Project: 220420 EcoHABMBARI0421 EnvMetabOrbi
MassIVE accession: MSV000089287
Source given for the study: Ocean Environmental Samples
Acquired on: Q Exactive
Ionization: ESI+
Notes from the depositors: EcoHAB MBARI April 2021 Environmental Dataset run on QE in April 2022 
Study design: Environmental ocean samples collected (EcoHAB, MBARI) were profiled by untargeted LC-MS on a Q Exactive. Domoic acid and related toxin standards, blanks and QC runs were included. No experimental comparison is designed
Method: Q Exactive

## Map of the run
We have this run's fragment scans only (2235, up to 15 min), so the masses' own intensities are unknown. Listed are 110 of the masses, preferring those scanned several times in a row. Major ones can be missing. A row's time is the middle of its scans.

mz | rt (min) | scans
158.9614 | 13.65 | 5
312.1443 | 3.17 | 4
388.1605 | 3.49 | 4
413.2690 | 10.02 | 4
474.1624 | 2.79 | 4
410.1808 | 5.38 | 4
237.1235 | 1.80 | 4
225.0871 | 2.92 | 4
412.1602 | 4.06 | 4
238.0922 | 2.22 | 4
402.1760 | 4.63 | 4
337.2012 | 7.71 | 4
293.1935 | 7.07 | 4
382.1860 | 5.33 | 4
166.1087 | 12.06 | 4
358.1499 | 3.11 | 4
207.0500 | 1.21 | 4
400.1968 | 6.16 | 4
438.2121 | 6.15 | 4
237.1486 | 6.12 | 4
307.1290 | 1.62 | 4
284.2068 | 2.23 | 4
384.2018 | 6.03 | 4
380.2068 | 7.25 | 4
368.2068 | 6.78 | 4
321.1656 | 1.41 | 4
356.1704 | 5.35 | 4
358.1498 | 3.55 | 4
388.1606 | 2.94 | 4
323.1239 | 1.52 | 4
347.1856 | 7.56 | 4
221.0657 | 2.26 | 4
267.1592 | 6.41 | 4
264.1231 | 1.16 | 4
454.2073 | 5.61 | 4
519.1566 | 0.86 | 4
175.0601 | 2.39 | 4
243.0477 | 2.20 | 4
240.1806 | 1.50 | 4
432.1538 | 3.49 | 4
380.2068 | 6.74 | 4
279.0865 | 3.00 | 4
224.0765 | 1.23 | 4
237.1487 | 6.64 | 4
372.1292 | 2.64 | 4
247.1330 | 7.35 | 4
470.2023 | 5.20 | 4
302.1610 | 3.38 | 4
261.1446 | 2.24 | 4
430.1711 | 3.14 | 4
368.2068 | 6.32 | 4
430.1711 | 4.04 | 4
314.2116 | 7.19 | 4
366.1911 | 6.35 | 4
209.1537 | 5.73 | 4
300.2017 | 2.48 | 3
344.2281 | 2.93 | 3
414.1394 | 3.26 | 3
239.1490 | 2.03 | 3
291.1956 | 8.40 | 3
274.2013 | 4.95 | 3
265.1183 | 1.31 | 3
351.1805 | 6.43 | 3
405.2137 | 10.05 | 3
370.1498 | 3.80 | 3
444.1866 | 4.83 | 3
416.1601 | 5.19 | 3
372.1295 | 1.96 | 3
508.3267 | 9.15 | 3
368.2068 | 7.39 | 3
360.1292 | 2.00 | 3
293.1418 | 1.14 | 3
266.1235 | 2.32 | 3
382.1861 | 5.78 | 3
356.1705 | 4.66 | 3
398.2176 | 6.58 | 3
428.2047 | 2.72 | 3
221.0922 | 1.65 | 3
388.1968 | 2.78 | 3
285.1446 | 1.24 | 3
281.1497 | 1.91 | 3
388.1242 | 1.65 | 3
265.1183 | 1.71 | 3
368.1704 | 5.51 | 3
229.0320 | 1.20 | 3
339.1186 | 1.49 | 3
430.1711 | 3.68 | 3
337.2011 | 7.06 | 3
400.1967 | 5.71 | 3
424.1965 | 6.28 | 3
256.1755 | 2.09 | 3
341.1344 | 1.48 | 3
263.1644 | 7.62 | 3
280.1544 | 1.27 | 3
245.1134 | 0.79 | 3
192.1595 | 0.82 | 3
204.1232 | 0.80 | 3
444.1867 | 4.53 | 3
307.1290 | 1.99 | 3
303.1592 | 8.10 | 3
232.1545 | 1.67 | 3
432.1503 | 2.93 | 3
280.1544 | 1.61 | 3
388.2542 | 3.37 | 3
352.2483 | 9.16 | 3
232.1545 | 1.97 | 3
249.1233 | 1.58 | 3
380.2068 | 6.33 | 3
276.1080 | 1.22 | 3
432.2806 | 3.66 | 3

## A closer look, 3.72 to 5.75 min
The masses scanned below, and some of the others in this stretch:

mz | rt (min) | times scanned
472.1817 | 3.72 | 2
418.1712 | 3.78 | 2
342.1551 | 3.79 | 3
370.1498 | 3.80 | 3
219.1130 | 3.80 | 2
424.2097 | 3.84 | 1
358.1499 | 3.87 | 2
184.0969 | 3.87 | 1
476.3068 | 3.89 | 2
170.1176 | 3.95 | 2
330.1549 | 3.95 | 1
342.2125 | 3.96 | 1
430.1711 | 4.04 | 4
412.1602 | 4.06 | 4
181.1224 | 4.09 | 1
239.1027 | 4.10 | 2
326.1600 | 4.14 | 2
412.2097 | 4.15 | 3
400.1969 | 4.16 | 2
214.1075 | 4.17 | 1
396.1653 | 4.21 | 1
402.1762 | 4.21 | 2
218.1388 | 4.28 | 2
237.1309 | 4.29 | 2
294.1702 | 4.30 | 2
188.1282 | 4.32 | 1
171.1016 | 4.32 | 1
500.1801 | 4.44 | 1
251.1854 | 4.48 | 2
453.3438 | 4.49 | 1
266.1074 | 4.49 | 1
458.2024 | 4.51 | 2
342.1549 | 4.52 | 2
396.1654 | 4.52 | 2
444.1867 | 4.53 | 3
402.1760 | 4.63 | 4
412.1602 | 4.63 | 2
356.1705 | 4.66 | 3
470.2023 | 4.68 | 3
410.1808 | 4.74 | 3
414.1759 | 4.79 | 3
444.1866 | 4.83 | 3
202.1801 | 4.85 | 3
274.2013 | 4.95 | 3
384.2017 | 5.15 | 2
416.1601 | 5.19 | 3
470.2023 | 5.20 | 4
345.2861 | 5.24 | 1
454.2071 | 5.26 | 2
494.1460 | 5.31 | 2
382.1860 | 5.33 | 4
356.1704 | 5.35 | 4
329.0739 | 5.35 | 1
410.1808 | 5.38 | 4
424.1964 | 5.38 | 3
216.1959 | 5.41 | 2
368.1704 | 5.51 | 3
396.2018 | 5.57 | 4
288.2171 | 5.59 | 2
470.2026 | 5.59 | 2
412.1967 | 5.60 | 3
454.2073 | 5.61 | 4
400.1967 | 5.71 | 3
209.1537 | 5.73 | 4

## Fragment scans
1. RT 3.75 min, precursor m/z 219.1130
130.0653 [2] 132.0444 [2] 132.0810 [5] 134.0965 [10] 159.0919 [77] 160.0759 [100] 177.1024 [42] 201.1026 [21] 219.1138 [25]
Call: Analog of C5:0 Serotonin (CCCCC(=O)NCCc1c[nH]c2ccc(O)cc12); mass difference -42.0470, -C3H6. That gives C12H14N2O2 ([M+H]+). The scaffold is a hypothesis.
Peak assignments: m/z 219.1138 C12H15N2O2+ (precursor); m/z 201.1026 C12H13N2O+ (H2O lost); m/z 177.1024 C10H13N2O+ (C2H2O lost); m/z 160.0759 C10H10NO+ (C2H5NO lost); m/z 159.0919 C10H11N2+ (C2H4O2 lost); m/z 132.0810 C9H10N+ (C3H5NO2 lost); m/z 132.0444 C8H6NO+ (C4H9NO lost)

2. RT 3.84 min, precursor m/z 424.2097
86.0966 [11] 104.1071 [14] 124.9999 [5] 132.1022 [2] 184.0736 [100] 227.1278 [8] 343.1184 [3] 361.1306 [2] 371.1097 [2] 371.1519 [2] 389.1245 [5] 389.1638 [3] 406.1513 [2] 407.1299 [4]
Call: Likely formula C18H34NO8P ([M+H]+, ion C18H35NO8P+). Likely class: Glycerophospholipids.
Peak assignments: m/z 227.1278 C12H19O4+; m/z 184.0736 C5H15NO4P+; m/z 124.9999 C2H6O4P+; m/z 104.1071 C5H14NO+; m/z 86.0966 C5H12N+

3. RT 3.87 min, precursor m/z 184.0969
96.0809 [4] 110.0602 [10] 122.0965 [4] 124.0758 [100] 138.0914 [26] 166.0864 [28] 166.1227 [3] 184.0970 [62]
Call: Likely formula C9H13NO3 ([M+H]+, ion C9H14NO3+).
Peak assignments: m/z 184.0970 C9H14NO3+ (precursor); m/z 166.0864 C9H12NO2+ (H2O lost); m/z 138.0914 C8H12NO+ (CH2O2 lost); m/z 124.0758 C7H10NO+ (C2H4O2 lost); m/z 122.0965 C8H12N+ (CH2O3 lost); m/z 110.0602 C6H8NO+ (C3H6O2 lost)
Candidates for C9H13NO3 [M+H]+, with the chance of each: CC1(C)OC(=O)C2C(=O)NCCC21 (7%); O=C(O)CC12CCCN1C(=O)CC2 (in silico) (4%); not listed (89%)

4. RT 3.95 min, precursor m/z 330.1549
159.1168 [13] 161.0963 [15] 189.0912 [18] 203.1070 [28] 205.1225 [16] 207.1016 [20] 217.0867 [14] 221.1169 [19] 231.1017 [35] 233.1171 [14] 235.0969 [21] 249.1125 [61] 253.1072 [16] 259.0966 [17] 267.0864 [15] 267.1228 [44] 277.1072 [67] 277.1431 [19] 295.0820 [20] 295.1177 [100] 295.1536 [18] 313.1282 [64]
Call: Likely formula C15H20O7 ([M+NH4]+, ion C15H24NO7+).
Peak assignments: m/z 313.1282 C15H21O7+ (NH3 lost); m/z 295.1177 C15H19O6+ (H2O + NH3 lost); m/z 277.1072 C15H17O5+ (2 H2O + NH3 lost); m/z 267.1228 C14H19O5+ (CH5NO2 lost); m/z 267.0864 C13H15O6+; m/z 259.0966 C15H15O4+; m/z 253.1072 C13H17O5+ (C2H7NO2 lost); m/z 249.1125 C14H17O4+; m/z 235.0969 C13H15O4+; m/z 233.1171 C14H17O3+; m/z 231.1017 C14H15O3+; m/z 221.1169 C13H17O3+; m/z 217.0867 C13H13O3+; m/z 207.1016 C12H15O3+; m/z 205.1225 C13H17O2+; m/z 203.1070 C13H15O2+; m/z 189.0912 C12H13O2+; m/z 161.0963 C11H13O+; m/z 159.1168 C12H15+

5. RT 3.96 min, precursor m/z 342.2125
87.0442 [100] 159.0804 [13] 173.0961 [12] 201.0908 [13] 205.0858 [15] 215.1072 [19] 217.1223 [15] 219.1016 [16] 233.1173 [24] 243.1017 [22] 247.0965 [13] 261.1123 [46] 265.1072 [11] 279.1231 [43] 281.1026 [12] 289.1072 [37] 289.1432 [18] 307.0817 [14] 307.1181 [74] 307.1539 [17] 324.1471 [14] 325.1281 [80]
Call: Likely formula C14H28O8 ([M+NH4]+, ion C14H32NO8+). Much of the strong signal is not assigned to this ion.

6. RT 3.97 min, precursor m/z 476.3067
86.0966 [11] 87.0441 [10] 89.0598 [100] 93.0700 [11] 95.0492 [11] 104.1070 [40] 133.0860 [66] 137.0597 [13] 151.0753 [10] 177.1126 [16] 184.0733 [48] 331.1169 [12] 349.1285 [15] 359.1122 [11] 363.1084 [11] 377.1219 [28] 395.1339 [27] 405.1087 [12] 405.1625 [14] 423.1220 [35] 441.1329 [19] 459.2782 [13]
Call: Low-mass fragments fit 151.0753 C9H11O2+, 137.0597 C8H9O2+, 133.0860 C6H13O3+, 104.1070 C5H14NO+, 95.0492 C6H7O+, 93.0700 C7H9+, 89.0598 C4H9O2+, 87.0441 C4H7O2+, 86.0966 C5H12N+. Often a marker: 133.0860 (polyethylene glycol unit), 104.1070 (choline), 89.0598 (polyethylene glycol unit); isomers are possible. Formula: undetermined. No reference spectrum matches.

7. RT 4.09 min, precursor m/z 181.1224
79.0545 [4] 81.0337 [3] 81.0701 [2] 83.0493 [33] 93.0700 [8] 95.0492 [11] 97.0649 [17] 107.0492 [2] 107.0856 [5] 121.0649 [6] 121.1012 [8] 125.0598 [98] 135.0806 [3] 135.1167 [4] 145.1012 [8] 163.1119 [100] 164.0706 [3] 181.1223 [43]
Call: Likely formula C11H16O2 ([M+H]+, ion C11H17O2+).
Peak assignments: m/z 181.1223 C11H17O2+ (precursor); m/z 163.1119 C11H15O+ (H2O lost); m/z 145.1012 C11H13+ (2 H2O lost); m/z 135.1167 C10H15+ (CH2O2 lost); m/z 125.0598 C7H9O2+ (C4H8 lost); m/z 121.1012 C9H13+ (C2H4O2 lost); m/z 121.0649 C8H9O+ (C3H8O lost); m/z 107.0856 C8H11+ (C3H6O2 lost); m/z 97.0649 C6H9O+ (C5H8O lost); m/z 95.0492 C6H7O+ (C5H10O lost); m/z 93.0700 C7H9+ (C4H8O2 lost); m/z 83.0493 C5H7O+ (C6H10O lost); m/z 79.0545 C6H7+
Candidates for C11H16O2 [M+H]+, with the chance of each: 3-methyl-1-(7-oxabicyclo[2.2.1]heptan-2-yl)but-2-en-1-one, CC(C)=CC(=O)C1CC2CCC1O2 (10%); 2,2-dimethyl-5,6,7,8-tetrahydro-3H-chromen-4-one, CC1(C)CC(=O)C2=C(CCCC2)O1 (6%); CC(C)=CC(=O)CC1CCCC1=O (in silico) (3%); not listed (81%)

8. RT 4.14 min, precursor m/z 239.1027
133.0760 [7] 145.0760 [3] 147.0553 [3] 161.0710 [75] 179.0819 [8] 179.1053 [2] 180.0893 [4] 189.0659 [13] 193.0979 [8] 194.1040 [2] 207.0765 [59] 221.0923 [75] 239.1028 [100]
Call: Likely formula C11H14N2O4 ([M+H]+, ion C11H15N2O4+).
Peak assignments: m/z 239.1028 C11H15N2O4+ (precursor); m/z 221.0923 C11H13N2O3+ (H2O lost); m/z 207.0765 C10H11N2O3+ (CH4O lost); m/z 193.0979 C10H13N2O2+ (CH2O2 lost); m/z 189.0659 C10H9N2O2+; m/z 179.0819 C9H11N2O2+ (C2H4O2 lost); m/z 161.0710 C9H9N2O+ (C2H6O3 lost); m/z 147.0553 C8H7N2O+ (C3H8O3 lost); m/z 133.0760 C8H9N2+
Candidates for C11H14N2O4 [M+H]+, with the chance of each: 3-[5-(3-methoxy-3-oxopropyl)pyrazin-2-yl]propanoic acid, COC(=O)CCc1cnc(CCC(=O)O)cn1 (18%); not listed (82%)

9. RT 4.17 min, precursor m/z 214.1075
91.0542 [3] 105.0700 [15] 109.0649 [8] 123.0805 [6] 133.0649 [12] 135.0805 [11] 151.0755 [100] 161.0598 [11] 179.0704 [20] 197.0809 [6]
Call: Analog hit: Salsolinol | CC1NCCc2cc(O)c(O)cc21 | [M+H]+ | delta +34.0055 | +H2O2. Formula C10H15NO4, [M+H]+. The link is tentative.
Peak assignments: m/z 197.0809 C10H13O4+ (NH3 lost); m/z 179.0704 C10H11O3+ (H2O + NH3 lost); m/z 161.0598 C10H9O2+ (2 H2O + NH3 lost); m/z 151.0755 C9H11O2+ (CH5NO2 lost); m/z 135.0805 C9H11O+ (CH5NO3 lost); m/z 133.0649 C9H9O+; m/z 109.0649 C7H9O+; m/z 105.0700 C8H9+; m/z 91.0542 C7H7+

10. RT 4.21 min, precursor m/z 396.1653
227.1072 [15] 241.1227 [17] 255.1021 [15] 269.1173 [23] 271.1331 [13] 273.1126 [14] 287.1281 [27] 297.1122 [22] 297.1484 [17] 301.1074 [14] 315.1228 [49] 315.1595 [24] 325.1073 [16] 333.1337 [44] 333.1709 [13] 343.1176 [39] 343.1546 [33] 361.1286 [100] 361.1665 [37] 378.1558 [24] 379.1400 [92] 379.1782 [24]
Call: Composition C19H26NO8+; not identified further.
Peak assignments: m/z 379.1400 C19H23O8+ (NH3 lost); m/z 378.1558 C19H24NO7+ (H2O lost); m/z 361.1286 C19H21O7+ (H2O + NH3 lost); m/z 343.1176 C19H19O6+ (2 H2O + NH3 lost); m/z 333.1337 C18H21O6+ (CH5NO2 lost); m/z 325.1073 C19H17O5+; m/z 315.1228 C18H19O5+; m/z 301.1074 C17H17O5+; m/z 297.1122 C18H17O4+; m/z 287.1281 C17H19O4+; m/z 273.1126 C16H17O4+; m/z 271.1331 C17H19O3+; m/z 269.1173 C17H17O3+; m/z 255.1021 C16H15O3+; m/z 241.1227 C16H17O2+; m/z 227.1072 C15H15O2+

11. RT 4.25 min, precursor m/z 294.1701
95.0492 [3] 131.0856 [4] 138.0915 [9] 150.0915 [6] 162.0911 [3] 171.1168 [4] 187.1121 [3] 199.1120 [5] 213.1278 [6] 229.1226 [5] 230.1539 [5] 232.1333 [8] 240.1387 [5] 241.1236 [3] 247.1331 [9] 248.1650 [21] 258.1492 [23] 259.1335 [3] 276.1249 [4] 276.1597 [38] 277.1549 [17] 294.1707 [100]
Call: Composition C16H24NO4+; not identified further.
Peak assignments: m/z 294.1707 C16H24NO4+ (precursor); m/z 276.1597 C16H22NO3+ (H2O lost); m/z 259.1335 C16H19O3+ (H2O + NH3 lost); m/z 258.1492 C16H20NO2+ (2 H2O lost); m/z 248.1650 C15H22NO2+ (CH2O2 lost); m/z 247.1331 C15H19O3+ (CH5NO lost); m/z 240.1387 C16H18NO+ (3 H2O lost); m/z 232.1333 C14H18NO2+ (C2H6O2 lost); m/z 230.1539 C15H20NO+ (CH2O2 + H2O lost); m/z 229.1226 C15H17O2+; m/z 213.1278 C15H17O+; m/z 199.1120 C14H15O+; m/z 187.1121 C13H15O+; m/z 171.1168 C13H15+; m/z 162.0911 C10H12NO+; m/z 150.0915 C9H12NO+; m/z 138.0915 C8H12NO+; m/z 131.0856 C10H11+; m/z 95.0492 C6H7O+

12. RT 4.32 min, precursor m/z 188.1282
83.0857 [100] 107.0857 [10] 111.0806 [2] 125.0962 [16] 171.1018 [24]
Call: Likely formula C9H14O3 ([M+NH4]+, ion C9H18NO3+).
Peak assignments: m/z 171.1018 C9H15O3+ (NH3 lost); m/z 125.0962 C8H13O+ (CH5NO2 lost); m/z 107.0857 C8H11+; m/z 83.0857 C6H11+

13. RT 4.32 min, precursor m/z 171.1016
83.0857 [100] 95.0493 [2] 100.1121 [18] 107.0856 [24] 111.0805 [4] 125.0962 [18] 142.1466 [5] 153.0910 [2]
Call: Appears at about the same time as scan 12, and together they fit one molecule, C9H14O3, as [M+NH4]+ there and [M+H]+ here. So this ion is probably C9H15O3+.
Peak assignments: m/z 125.0962 C8H13O+ (CH2O2 lost); m/z 107.0856 C8H11+ (CH2O2 + H2O lost); m/z 83.0857 C6H11+ (C3H4O3 lost)

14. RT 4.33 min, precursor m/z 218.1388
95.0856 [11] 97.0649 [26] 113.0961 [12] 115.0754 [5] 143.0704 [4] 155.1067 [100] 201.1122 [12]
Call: Composition C10H20NO4+; not identified further.
Peak assignments: m/z 201.1122 C10H17O4+ (NH3 lost); m/z 155.1067 C9H15O2+ (CH5NO2 lost); m/z 143.0704 C7H11O3+ (C3H9NO lost); m/z 115.0754 C6H11O2+; m/z 113.0961 C7H13O+; m/z 97.0649 C6H9O+; m/z 95.0856 C7H11+

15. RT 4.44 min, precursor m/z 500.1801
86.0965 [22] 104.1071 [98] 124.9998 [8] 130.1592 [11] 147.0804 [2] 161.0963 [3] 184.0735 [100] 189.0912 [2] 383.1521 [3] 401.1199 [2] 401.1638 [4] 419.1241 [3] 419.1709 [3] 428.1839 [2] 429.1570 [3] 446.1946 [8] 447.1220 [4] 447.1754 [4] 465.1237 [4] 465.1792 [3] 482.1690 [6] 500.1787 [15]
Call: C21H23FN9O5+ fits the precursor's mass; [M+H]+ of C21H22FN9O5. Structure not assigned.
Peak assignments: m/z 500.1787 C21H23FN9O5+ (precursor); m/z 482.1690 C21H21FN9O4+ (H2O lost); m/z 104.1071 C5H14NO+; m/z 86.0965 C5H12N+

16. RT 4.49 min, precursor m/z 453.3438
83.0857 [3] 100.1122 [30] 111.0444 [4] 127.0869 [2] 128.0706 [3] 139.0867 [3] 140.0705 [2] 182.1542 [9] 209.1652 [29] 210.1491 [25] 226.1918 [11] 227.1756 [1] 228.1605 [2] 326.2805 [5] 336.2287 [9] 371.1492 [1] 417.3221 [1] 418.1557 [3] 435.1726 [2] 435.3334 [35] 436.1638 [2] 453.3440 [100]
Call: Composition C24H45N4O4+; not identified further.
Peak assignments: m/z 453.3440 C24H45N4O4+ (precursor); m/z 435.3334 C24H43N4O3+ (H2O lost); m/z 417.3221 C24H41N4O2+ (2 H2O lost); m/z 336.2287 C18H30N3O3+; m/z 326.2805 C18H36N3O2+; m/z 228.1605 C12H22NO3+; m/z 227.1756 C12H23N2O2+; m/z 226.1918 C12H24N3O+; m/z 210.1491 C12H20NO2+; m/z 209.1652 C12H21N2O+; m/z 182.1542 C11H20NO+; m/z 140.0705 C7H10NO2+; m/z 139.0867 C7H11N2O+; m/z 128.0706 C6H10NO2+; m/z 127.0869 C6H11N2O+; m/z 111.0444 C6H7O2+; m/z 100.1122 C6H14N+; m/z 83.0857 C6H11+

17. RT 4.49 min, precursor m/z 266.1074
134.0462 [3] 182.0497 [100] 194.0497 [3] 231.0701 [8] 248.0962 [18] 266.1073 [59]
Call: Likely CSc1nc(NCC=C(C)CO)c2[nH]cnc2n1 (C11H15N5OS, [M+H]+).
Peak assignments: m/z 266.1073 C11H16N5OS+ (precursor); m/z 248.0962 C11H14N5S+ (H2O lost); m/z 231.0701 C11H11N4S+ (H2O + NH3 lost); m/z 182.0497 C6H8N5S+ (*Nc1nc(SC)nc2nc[nH]c12)
Candidates for C11H15N5OS [M+H]+, with the chance of each: CSc1nc(NCC=C(C)CO)c2[nH]cnc2n1 (80%); not listed (20%)

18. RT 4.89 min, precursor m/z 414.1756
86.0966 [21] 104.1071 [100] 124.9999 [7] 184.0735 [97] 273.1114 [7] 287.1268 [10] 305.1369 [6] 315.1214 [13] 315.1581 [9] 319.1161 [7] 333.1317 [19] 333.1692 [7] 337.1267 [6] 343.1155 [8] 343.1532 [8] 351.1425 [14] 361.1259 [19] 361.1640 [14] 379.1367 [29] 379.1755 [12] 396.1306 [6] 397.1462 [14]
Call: Low-mass fragments fit 104.1071 C5H14NO+, 86.0966 C5H12N+. Often a marker: 104.1071 (choline); isomers are possible. Formula: undetermined. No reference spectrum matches.

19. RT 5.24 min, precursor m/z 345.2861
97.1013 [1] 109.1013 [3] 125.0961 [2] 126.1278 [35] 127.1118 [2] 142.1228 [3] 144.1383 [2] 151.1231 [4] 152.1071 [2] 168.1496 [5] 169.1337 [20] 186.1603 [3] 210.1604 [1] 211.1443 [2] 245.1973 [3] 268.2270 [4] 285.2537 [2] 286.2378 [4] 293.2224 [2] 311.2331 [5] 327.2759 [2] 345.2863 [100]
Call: Formula candidates: C17H37N4O3+ 0.89. Top candidate: [M+H]+ of C17H36N4O3. Under C17H37N4O3+: assigned product ions: 327.2759 C17H35N4O2+, 286.2378 C16H32NO3+, 285.2537 C16H33N2O2+, 268.2270 C16H30NO2+, 245.1973 C11H25N4O2+, 186.1603 C9H20N3O+, 169.1337 C9H17N2O+, 168.1496 C9H18N3+, 152.1071 C9H14NO+, 151.1231 C9H15N2+, 144.1383 C8H18NO+, 142.1228 C8H16NO+, 127.1118 C8H15O+, 126.1278 C8H16N+, 125.0961 C8H13O+, 109.1013 C8H13+, 97.1013 C7H13+. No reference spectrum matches.

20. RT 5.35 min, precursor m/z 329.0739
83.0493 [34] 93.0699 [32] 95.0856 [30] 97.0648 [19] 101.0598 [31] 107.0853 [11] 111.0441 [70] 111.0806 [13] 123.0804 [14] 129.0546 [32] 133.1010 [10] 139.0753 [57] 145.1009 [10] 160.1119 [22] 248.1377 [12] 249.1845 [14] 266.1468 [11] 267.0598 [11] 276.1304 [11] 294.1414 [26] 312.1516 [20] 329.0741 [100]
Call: Low-mass fragments fit 139.0753 C8H11O2+, 129.0546 C6H9O3+, 123.0804 C8H11O+, 111.0806 C7H11O+, 111.0441 C6H7O2+, 107.0853 C8H11+, 101.0598 C5H9O2+, 97.0648 C6H9O+, 95.0856 C7H11+, 93.0699 C7H9+, 83.0493 C5H7O+. Formula candidates: C12H17N4O3S2+ 0.25. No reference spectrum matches.

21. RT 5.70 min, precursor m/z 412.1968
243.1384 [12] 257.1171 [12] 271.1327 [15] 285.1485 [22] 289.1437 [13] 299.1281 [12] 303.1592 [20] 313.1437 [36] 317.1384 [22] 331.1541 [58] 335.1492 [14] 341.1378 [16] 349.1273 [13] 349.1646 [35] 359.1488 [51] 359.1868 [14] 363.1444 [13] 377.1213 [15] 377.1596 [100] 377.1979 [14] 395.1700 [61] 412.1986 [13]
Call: Likely formula C20H26O8 ([M+NH4]+, ion C20H30NO8+).
Peak assignments: m/z 412.1986 C20H30NO8+ (precursor); m/z 395.1700 C20H27O8+ (NH3 lost); m/z 377.1596 C20H25O7+ (H2O + NH3 lost); m/z 363.1444 C19H23O7+; m/z 359.1488 C20H23O6+ (2 H2O + NH3 lost); m/z 349.1646 C19H25O6+ (CH5NO2 lost); m/z 341.1378 C20H21O5+; m/z 335.1492 C18H23O6+ (C2H7NO2 lost); m/z 331.1541 C19H23O5+; m/z 317.1384 C18H21O5+; m/z 313.1437 C19H21O4+; m/z 303.1592 C18H23O4+; m/z 299.1281 C18H19O4+; m/z 289.1437 C17H21O4+; m/z 285.1485 C18H21O3+; m/z 271.1327 C17H19O3+; m/z 243.1384 C16H19O2+

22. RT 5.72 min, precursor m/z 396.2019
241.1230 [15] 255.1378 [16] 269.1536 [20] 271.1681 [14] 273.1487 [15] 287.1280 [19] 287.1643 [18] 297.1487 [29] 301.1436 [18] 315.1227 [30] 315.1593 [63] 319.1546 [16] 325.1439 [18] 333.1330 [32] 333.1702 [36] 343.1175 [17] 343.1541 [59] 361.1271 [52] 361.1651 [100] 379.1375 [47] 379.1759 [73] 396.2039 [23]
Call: Likely formula C20H26O7 ([M+NH4]+, ion C20H30NO7+).
Peak assignments: m/z 396.2039 C20H30NO7+ (precursor); m/z 379.1759 C20H27O7+ (NH3 lost); m/z 361.1651 C20H25O6+ (H2O + NH3 lost); m/z 343.1541 C20H23O5+ (2 H2O + NH3 lost); m/z 333.1702 C19H25O5+ (CH5NO2 lost); m/z 333.1330 C18H21O6+; m/z 325.1439 C20H21O4+; m/z 319.1546 C18H23O5+ (C2H7NO2 lost); m/z 315.1593 C19H23O4+; m/z 315.1227 C18H19O5+; m/z 301.1436 C18H21O4+; m/z 297.1487 C19H21O3+; m/z 287.1643 C18H23O3+; m/z 287.1280 C17H19O4+; m/z 273.1487 C17H21O3+; m/z 269.1536 C18H21O2+; m/z 255.1378 C17H19O2+

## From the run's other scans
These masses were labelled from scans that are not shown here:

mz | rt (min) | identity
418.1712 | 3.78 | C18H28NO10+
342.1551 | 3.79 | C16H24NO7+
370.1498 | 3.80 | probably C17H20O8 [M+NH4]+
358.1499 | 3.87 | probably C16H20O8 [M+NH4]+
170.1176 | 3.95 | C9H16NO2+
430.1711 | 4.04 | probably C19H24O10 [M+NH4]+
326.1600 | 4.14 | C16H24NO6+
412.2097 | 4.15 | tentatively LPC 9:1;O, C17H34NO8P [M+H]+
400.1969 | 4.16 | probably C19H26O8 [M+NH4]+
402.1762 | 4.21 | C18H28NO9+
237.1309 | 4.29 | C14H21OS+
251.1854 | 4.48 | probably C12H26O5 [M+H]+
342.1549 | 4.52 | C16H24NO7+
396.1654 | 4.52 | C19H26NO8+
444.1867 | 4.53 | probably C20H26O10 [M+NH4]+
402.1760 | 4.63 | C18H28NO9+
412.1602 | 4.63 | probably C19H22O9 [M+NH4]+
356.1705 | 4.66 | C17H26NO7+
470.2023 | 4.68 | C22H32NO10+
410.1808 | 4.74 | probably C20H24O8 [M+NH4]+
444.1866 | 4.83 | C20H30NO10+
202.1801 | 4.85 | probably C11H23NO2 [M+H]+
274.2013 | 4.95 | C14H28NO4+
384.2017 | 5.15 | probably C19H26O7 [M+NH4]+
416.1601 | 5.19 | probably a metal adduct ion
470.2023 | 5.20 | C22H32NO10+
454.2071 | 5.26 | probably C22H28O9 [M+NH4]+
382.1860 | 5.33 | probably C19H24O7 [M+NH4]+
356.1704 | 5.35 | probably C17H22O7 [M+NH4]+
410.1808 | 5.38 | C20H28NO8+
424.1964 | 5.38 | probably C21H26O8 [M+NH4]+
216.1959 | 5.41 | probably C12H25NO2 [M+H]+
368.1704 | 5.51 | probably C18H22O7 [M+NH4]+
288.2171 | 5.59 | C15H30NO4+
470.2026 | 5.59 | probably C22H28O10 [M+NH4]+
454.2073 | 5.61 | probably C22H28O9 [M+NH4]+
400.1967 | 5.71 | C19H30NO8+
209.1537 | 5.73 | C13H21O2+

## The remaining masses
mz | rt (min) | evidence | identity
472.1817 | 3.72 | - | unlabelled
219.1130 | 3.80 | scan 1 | probably C12H14N2O2 [M+H]+
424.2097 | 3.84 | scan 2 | probably C18H34NO8P [M+H]+
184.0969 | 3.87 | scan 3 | probably C9H13NO3 [M+H]+
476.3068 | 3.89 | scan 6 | unlabelled
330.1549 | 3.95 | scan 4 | probably C15H20O7 [M+NH4]+
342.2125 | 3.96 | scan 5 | probably C14H28O8 [M+NH4]+ (the spectrum may be mixed)
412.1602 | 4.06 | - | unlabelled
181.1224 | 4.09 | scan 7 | probably C11H16O2 [M+H]+
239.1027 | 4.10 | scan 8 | probably C11H14N2O4 [M+H]+
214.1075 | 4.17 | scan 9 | probably C10H15NO4 [M+H]+
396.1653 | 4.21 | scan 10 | C19H26NO8+
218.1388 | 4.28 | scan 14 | C10H20NO4+
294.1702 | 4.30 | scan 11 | C16H24NO4+
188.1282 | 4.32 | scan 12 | probably C9H14O3 [M+NH4]+
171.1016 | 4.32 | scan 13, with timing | probably [M+H]+ of the molecule that gives 188.1282 (C9H14O3)
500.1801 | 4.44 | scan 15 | probably C21H22FN9O5 [M+H]+
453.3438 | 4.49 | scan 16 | C24H45N4O4+
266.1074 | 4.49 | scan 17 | likely CSc1nc(NCC=C(C)CO)c2[nH]cnc2n1, C11H15N5OS [M+H]+
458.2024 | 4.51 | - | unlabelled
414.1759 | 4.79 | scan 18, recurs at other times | unlabelled (perhaps background, or a peak's tail)
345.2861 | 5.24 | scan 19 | unlabelled
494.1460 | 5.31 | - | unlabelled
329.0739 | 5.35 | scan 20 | unlabelled
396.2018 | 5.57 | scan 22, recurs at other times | probably C20H26O7 [M+NH4]+ (perhaps background, or a peak's tail)
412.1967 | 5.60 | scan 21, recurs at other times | probably C20H26O8 [M+NH4]+ (perhaps background, or a peak's tail)

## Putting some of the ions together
- At 4.32 min, 2 masses probably come from one molecule, C9H14O3: 188.1282 [M+NH4]+ and 171.1016 [M+H]+.